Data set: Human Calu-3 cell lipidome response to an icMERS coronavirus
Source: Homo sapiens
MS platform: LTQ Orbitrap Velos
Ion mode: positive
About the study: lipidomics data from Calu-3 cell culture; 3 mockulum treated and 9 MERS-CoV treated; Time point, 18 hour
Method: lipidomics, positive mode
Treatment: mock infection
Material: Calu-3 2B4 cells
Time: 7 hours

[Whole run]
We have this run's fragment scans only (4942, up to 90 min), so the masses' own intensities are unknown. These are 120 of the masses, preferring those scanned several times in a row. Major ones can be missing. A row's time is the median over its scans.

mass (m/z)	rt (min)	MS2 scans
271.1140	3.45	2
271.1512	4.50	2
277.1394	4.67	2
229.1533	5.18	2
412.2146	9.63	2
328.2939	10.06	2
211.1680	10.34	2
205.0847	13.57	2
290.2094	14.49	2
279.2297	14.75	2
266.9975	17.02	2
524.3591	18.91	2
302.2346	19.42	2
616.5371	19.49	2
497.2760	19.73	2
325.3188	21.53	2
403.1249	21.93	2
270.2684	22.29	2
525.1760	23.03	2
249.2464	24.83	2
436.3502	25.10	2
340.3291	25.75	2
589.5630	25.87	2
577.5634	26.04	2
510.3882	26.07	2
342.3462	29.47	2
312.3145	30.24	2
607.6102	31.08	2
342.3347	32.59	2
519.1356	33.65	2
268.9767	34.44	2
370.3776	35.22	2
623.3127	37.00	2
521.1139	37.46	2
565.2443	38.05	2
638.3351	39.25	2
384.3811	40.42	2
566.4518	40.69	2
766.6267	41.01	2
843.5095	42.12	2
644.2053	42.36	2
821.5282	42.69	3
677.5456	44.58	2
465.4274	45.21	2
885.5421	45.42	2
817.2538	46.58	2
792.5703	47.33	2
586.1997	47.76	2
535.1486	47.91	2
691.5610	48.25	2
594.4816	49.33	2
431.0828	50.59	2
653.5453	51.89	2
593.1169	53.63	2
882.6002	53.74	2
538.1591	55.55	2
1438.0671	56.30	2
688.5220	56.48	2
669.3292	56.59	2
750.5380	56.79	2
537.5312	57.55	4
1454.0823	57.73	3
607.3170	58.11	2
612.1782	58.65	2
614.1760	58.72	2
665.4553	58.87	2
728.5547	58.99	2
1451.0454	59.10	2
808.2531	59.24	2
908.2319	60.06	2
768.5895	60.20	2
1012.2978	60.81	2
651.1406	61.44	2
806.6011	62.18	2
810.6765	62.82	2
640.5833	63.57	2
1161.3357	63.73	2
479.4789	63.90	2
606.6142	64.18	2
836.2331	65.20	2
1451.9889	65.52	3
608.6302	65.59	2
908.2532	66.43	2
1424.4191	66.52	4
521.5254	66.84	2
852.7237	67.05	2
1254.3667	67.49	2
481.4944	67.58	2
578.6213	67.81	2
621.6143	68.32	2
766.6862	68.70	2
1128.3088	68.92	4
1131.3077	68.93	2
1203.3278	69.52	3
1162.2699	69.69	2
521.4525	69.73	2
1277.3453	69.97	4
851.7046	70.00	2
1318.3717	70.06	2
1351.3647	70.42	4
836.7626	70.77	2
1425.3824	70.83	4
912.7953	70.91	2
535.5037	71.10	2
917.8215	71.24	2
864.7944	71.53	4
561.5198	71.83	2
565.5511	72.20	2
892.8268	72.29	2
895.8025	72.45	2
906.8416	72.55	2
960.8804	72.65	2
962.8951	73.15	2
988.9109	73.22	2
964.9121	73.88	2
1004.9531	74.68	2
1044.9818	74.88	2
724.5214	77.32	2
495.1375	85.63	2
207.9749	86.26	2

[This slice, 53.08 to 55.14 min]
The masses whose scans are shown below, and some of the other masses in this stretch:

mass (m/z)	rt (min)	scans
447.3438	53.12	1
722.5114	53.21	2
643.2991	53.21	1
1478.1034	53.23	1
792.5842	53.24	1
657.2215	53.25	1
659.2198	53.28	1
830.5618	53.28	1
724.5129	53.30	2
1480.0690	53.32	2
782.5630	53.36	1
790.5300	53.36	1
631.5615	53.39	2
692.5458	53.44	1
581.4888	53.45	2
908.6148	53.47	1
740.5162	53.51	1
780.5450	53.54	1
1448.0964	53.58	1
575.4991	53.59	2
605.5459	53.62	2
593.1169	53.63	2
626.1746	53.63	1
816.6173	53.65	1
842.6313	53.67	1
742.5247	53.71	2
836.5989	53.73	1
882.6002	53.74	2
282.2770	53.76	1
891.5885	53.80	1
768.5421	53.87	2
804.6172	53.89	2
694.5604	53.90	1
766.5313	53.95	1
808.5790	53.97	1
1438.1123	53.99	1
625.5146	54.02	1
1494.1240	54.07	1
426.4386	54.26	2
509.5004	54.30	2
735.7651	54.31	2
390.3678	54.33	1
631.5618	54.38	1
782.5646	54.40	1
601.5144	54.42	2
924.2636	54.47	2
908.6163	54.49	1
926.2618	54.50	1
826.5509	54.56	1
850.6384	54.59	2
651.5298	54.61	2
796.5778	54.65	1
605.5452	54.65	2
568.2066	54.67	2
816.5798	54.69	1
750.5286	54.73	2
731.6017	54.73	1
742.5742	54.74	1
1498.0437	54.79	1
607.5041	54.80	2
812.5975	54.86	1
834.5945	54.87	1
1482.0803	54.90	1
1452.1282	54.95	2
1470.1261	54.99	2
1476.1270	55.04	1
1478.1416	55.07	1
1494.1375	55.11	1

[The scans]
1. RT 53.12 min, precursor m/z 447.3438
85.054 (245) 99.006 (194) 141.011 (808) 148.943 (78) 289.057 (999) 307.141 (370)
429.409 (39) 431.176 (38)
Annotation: Ion formula probably C28H47O4+. This scan alone may not settle the call. Much of the strong signal is not assigned to this ion.

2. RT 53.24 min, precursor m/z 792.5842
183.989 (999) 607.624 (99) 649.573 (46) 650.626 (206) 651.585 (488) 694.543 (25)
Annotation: Ion formula probably C46H83NO7P+. This scan alone may not settle the call.

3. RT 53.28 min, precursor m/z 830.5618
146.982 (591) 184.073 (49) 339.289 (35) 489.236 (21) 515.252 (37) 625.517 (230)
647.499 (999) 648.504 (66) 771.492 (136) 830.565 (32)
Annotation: C46H82NNaO8P+; most likely C46H82NO8P as [M+Na]+. No structure assigned.
Fragment ions: 146.982 C2H5NaO4P+; 771.492 C43H73NaO8P+ (C3H9N lost); 830.565 C46H82NNaO8P+ precursor

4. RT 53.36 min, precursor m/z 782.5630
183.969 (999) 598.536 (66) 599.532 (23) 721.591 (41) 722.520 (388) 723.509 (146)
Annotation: Ion formula probably C44H81NO8P+. Much of the strong signal is not assigned to this ion.

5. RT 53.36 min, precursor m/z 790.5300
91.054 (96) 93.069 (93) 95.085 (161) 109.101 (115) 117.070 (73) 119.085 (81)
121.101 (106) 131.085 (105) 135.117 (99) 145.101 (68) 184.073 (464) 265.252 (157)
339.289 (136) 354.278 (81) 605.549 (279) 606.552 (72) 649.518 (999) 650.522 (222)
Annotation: Ion formula probably C43H78NNaO8P+. Class: Glycerophospholipids.
Fragment ions: 91.054 C7H7+; 93.069 C7H9+; 95.085 C7H11+; 109.101 C8H13+; 117.070 C9H9+; 119.085 C9H11+; 121.101 C9H13+; 131.085 C10H11+; 135.117 C10H15+; 145.101 C11H13+; 265.252 C18H33O+; 339.289 C21H39O3+; 354.278 C24H36NO+; 605.549 C39H73O4+ (C4H5NNaO4P lost); 649.518 C39H72NO4P+•

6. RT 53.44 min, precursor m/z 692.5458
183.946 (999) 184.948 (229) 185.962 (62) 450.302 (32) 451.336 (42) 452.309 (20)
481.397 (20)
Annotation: Reads as inorganic or metal-containing ion.

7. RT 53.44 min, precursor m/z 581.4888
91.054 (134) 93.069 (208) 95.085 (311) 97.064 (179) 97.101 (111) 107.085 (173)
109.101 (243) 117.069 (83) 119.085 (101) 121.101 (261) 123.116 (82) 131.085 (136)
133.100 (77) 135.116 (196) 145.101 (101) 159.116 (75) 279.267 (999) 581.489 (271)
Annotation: Ion formula probably C39H65O3+.
Fragment ions: 91.054 C7H7+; 93.069 C7H9+; 95.085 C7H11+; 97.064 C6H9O+; 97.101 C7H13+; 107.085 C8H11+; 109.101 C8H13+; 117.069 C9H9+; 119.085 C9H11+; 121.101 C9H13+; 123.116 C9H15+; 131.085 C10H11+; 133.100 C10H13+; 135.116 C10H15+; 145.101 C11H13+; 159.116 C12H15+; 279.267 C19H35O+; 581.489 C39H65O3+ precursor

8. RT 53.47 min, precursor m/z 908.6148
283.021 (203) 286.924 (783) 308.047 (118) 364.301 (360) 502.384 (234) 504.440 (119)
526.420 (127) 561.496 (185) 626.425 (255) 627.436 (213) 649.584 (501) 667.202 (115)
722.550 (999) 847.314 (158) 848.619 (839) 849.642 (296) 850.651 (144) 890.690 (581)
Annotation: Ion formula probably C47H91NO13P+. This scan alone may not settle the call.

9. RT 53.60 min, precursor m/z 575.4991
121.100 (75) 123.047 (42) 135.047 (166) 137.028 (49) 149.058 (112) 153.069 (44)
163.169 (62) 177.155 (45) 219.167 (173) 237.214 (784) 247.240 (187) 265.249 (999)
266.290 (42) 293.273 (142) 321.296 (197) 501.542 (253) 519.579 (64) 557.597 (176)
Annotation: Ion formula probably C37H67O4+. This scan alone may not settle the call.

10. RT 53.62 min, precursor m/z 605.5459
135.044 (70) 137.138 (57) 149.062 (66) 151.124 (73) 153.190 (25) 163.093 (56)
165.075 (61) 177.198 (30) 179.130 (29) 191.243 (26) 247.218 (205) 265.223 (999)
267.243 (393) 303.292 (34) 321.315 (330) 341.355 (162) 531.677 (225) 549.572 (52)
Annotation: Ion formula C39H73O4+; adduct and structure open. This scan alone may not settle the call.

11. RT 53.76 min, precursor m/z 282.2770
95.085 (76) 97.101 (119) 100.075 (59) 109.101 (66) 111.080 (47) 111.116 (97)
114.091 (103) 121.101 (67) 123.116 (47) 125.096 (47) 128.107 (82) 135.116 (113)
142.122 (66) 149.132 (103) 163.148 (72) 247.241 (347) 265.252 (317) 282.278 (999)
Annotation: Tentatively the lipid FA 18:1 amide (C18H35NO, [M+H]+).
Fragment ions: 95.085 C7H11+ (C11H25NO lost); 97.101 C7H13+ (C11H23NO lost); 100.075 C5H10NO+ (C13H26 lost); 109.101 C8H13+ (C10H23NO lost); 111.080 C7H11O+ (C11H25N lost); 111.116 C8H15+ (C10H21NO lost); 114.091 C6H12NO+ (C12H24 lost); 121.101 C9H13+; 123.116 C9H15+ (C9H21NO lost); 125.096 C8H13O+ (C10H23N lost); 128.107 C7H14NO+ (C11H22 lost); 135.116 C10H15+; 142.122 C8H16NO+ (C10H20 lost); 149.132 C11H17+; 247.241 C18H31+ (H2O + NH3 lost); 265.252 C18H33O+ (NH3 lost); 282.278 C18H36NO+ precursor

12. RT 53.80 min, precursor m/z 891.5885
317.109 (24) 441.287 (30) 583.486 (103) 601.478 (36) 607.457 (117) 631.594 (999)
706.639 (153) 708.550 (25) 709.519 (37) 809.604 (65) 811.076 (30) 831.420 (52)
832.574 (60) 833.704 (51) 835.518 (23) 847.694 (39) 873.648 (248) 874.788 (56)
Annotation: Tentatively the lipid PI 38:2 (C47H87O13P, [M+H]+). Another ion of the same compound would help confirm this.
Fragment ions: 607.457 C36H63O7+

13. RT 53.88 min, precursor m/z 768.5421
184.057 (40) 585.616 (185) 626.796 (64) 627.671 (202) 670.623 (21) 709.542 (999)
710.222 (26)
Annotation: Ion formula probably C43H77NO8P+. What was isolated is the M+2 isotope of that ion.

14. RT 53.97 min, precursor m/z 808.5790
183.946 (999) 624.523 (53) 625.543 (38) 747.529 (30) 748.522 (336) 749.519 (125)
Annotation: Ion formula probably C46H83NO8P+. Much of the strong signal is not assigned to this ion.

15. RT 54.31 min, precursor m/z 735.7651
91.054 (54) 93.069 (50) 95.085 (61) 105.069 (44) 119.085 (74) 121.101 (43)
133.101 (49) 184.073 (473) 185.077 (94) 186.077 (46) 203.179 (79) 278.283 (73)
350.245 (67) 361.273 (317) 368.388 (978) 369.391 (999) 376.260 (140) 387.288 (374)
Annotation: Possibly a dimer of the ion at 368.388. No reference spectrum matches. Formula: undetermined. Small ions: 119.085 C9H11+, 95.085 C7H11+, 93.069 C7H9+, 91.054 C7H7+.

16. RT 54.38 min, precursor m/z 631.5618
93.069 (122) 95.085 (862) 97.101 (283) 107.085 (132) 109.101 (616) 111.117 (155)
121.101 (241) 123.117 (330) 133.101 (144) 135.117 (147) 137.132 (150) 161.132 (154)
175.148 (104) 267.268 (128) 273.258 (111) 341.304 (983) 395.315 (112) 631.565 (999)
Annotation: C41H75O4+; most likely C41H76O5 as [M+H-H2O]+. No structure assigned.
Fragment ions: 93.069 C7H9+; 95.085 C7H11+; 97.101 C7H13+; 107.085 C8H11+; 109.101 C8H13+; 111.117 C8H15+; 121.101 C9H13+; 123.117 C9H15+; 133.101 C10H13+; 135.117 C10H15+; 137.132 C10H17+; 161.132 C12H17+; 175.148 C13H19+; 267.268 C18H35O+; 273.258 C20H33+; 341.304 C21H41O3+; 395.315 C24H43O4+; 631.565 C41H75O4+ precursor

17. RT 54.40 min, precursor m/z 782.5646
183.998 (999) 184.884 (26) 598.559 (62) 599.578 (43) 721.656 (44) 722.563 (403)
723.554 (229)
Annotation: Ion formula probably C44H81NO8P+. This scan alone may not settle the call. Much of the strong signal is not assigned to this ion.

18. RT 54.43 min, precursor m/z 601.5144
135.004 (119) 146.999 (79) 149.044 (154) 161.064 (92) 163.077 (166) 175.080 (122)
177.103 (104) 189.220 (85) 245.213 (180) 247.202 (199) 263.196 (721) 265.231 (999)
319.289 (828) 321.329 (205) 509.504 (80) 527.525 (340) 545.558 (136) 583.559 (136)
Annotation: Ion formula probably C39H69O4+. This scan alone may not settle the call. Much of the strong signal is not assigned to this ion.

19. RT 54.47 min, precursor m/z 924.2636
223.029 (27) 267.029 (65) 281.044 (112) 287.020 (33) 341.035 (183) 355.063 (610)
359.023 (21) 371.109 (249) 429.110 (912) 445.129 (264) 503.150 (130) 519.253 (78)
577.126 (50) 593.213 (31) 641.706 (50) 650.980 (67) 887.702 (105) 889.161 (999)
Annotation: Reads as siloxane background ion. This scan alone may not settle the call.

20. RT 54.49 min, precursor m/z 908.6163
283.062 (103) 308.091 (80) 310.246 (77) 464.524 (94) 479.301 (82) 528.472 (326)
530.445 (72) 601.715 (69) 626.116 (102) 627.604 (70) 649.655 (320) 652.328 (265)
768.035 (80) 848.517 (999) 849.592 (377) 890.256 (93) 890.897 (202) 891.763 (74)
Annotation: Ion formula probably C47H91NO13P+. This scan alone may not settle the call.

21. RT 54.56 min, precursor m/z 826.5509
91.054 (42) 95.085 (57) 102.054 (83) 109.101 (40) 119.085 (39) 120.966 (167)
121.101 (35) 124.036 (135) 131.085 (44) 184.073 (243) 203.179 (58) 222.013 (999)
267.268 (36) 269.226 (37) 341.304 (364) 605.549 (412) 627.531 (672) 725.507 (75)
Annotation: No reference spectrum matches. Formula: undetermined. Small ions: 102.054 C4H8NO2+, 95.085 C7H11+.

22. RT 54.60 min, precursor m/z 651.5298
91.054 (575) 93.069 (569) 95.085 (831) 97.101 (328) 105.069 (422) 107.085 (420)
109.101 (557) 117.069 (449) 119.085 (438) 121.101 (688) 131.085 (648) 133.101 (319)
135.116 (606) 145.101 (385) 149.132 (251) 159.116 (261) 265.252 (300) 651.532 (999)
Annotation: Ion formula C43H71O4+; adduct and structure open. Class: Glycerolipids.
Fragment ions: 91.054 C7H7+; 93.069 C7H9+; 95.085 C7H11+; 97.101 C7H13+; 105.069 C8H9+; 107.085 C8H11+; 109.101 C8H13+; 117.069 C9H9+; 119.085 C9H11+; 121.101 C9H13+; 131.085 C10H11+; 133.101 C10H13+; 135.116 C10H15+; 145.101 C11H13+; 149.132 C11H17+; 159.116 C12H15+; 265.252 C18H33O+; 651.532 C43H71O4+ precursor

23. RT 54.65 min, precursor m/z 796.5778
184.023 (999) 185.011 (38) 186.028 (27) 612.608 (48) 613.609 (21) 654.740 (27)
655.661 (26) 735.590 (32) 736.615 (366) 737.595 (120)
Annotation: Ion formula probably C45H83NO8P+.
Fragment ions: 184.023 C7H6NO5+; 612.608 C42H78NO+ (C3H5O7P lost)

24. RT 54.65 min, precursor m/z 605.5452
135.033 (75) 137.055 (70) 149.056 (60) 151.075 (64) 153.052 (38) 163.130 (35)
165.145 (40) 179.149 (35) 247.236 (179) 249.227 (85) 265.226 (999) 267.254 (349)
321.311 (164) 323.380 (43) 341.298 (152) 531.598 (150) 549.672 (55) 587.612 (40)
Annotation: Ion formula probably C39H73O4+. This scan alone may not settle the call.

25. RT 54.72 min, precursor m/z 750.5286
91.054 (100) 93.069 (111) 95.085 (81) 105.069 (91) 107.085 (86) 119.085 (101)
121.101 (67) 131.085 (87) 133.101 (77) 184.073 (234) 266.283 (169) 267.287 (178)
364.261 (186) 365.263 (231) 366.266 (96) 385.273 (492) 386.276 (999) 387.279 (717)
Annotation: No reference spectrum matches. Formula: undetermined. Small ions: 133.101 C10H13+, 131.085 C10H11+, 121.101 C9H13+, 119.085 C9H11+, 107.085 C8H11+, 105.069 C8H9+, 95.085 C7H11+, 93.069 C7H9+, 91.054 C7H7+.

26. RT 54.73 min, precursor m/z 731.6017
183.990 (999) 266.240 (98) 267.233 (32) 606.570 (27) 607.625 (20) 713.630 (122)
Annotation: Ion formula C41H84N2O6P+; adduct and structure open. This scan alone may not settle the call.

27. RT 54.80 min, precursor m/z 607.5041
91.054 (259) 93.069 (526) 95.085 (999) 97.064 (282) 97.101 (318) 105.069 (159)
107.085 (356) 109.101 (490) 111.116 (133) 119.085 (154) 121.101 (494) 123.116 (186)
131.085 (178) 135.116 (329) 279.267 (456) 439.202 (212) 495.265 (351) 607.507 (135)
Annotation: Ion formula probably C41H67O3+.
Fragment ions: 91.054 C7H7+; 93.069 C7H9+; 95.085 C7H11+; 97.064 C6H9O+; 97.101 C7H13+; 105.069 C8H9+; 107.085 C8H11+; 109.101 C8H13+; 111.116 C8H15+; 119.085 C9H11+; 121.101 C9H13+; 123.116 C9H15+; 131.085 C10H11+; 135.116 C10H15+; 279.267 C19H35O+; 607.507 C41H67O3+ precursor

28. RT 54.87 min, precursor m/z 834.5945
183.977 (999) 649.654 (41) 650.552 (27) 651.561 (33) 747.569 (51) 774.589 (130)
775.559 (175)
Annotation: Ion formula probably C48H85NO8P+.

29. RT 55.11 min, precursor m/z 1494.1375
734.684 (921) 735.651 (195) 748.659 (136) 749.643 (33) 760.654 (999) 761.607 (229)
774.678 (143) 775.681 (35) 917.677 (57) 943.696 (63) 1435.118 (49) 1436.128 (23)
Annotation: Ion formula probably C80H164N2NaO16P2+. Another ion of the same compound would help confirm this. Much of the strong signal is not assigned to this ion.

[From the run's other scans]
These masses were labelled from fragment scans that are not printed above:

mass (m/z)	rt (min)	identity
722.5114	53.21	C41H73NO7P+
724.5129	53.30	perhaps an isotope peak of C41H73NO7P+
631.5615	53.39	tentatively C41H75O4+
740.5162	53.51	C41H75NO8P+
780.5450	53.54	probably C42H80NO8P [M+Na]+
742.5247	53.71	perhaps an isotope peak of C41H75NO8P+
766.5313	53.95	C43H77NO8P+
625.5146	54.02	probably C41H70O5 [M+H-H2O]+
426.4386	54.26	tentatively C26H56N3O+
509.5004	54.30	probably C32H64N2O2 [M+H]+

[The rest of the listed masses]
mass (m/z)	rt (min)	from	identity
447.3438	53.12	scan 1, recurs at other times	tentatively C28H47O4+ (the spectrum may be mixed) (perhaps background, or a peak's tail)
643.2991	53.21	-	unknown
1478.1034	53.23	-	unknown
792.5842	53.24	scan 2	tentatively C46H83NO7P+
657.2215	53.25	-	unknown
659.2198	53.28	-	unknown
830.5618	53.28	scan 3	probably C46H82NO8P [M+Na]+
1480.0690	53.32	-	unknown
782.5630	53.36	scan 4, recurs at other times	tentatively C44H81NO8P+ (the spectrum may be mixed) (perhaps background, or a peak's tail)
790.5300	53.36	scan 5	tentatively C43H78NNaO8P+
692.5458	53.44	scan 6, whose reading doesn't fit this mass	unknown
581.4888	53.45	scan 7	tentatively C39H65O3+
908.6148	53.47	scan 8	tentatively C47H91NO13P+
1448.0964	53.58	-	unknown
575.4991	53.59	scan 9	tentatively C37H67O4+
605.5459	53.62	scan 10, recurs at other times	probably C39H73O4+ (perhaps background, or a peak's tail)
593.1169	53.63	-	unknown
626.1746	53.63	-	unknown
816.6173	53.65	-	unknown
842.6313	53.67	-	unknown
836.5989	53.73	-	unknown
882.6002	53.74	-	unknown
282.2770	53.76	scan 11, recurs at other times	tentatively FA 18:1 amide, C18H35NO [M+H]+, usually a lab contaminant (perhaps background, or a peak's tail)
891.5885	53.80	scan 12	tentatively PI 38:2, C47H87O13P [M+H]+
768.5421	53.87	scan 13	perhaps an isotope peak of C43H77NO8P+
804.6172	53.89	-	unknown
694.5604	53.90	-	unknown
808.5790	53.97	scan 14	tentatively C46H83NO8P+ (the spectrum may be mixed)
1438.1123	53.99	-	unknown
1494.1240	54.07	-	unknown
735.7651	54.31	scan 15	unknown
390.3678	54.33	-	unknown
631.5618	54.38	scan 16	probably C41H76O5 [M+H-H2O]+
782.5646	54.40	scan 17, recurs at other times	tentatively C44H81NO8P+ (the spectrum may be mixed) (perhaps background, or a peak's tail)
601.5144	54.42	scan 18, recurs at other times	tentatively C39H69O4+ (the spectrum may be mixed) (perhaps background, or a peak's tail)
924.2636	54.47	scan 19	probably a siloxane background ion
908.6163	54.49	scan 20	tentatively C47H91NO13P+
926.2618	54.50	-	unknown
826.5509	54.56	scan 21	unknown
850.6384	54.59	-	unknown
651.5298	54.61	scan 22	C43H71O4+
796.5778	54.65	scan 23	tentatively C45H83NO8P+
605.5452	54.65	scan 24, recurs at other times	tentatively C39H73O4+ (perhaps background, or a peak's tail)
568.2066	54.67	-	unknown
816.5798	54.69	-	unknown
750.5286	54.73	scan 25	unknown
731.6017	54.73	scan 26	probably C41H84N2O6P+
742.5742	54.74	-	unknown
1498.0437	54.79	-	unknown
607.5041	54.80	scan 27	tentatively C41H67O3+
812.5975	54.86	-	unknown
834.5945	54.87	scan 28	tentatively C48H85NO8P+
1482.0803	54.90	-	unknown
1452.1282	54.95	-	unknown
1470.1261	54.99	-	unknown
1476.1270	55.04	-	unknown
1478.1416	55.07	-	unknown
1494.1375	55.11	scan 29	tentatively C80H164N2NaO16P2+ (the spectrum may be mixed)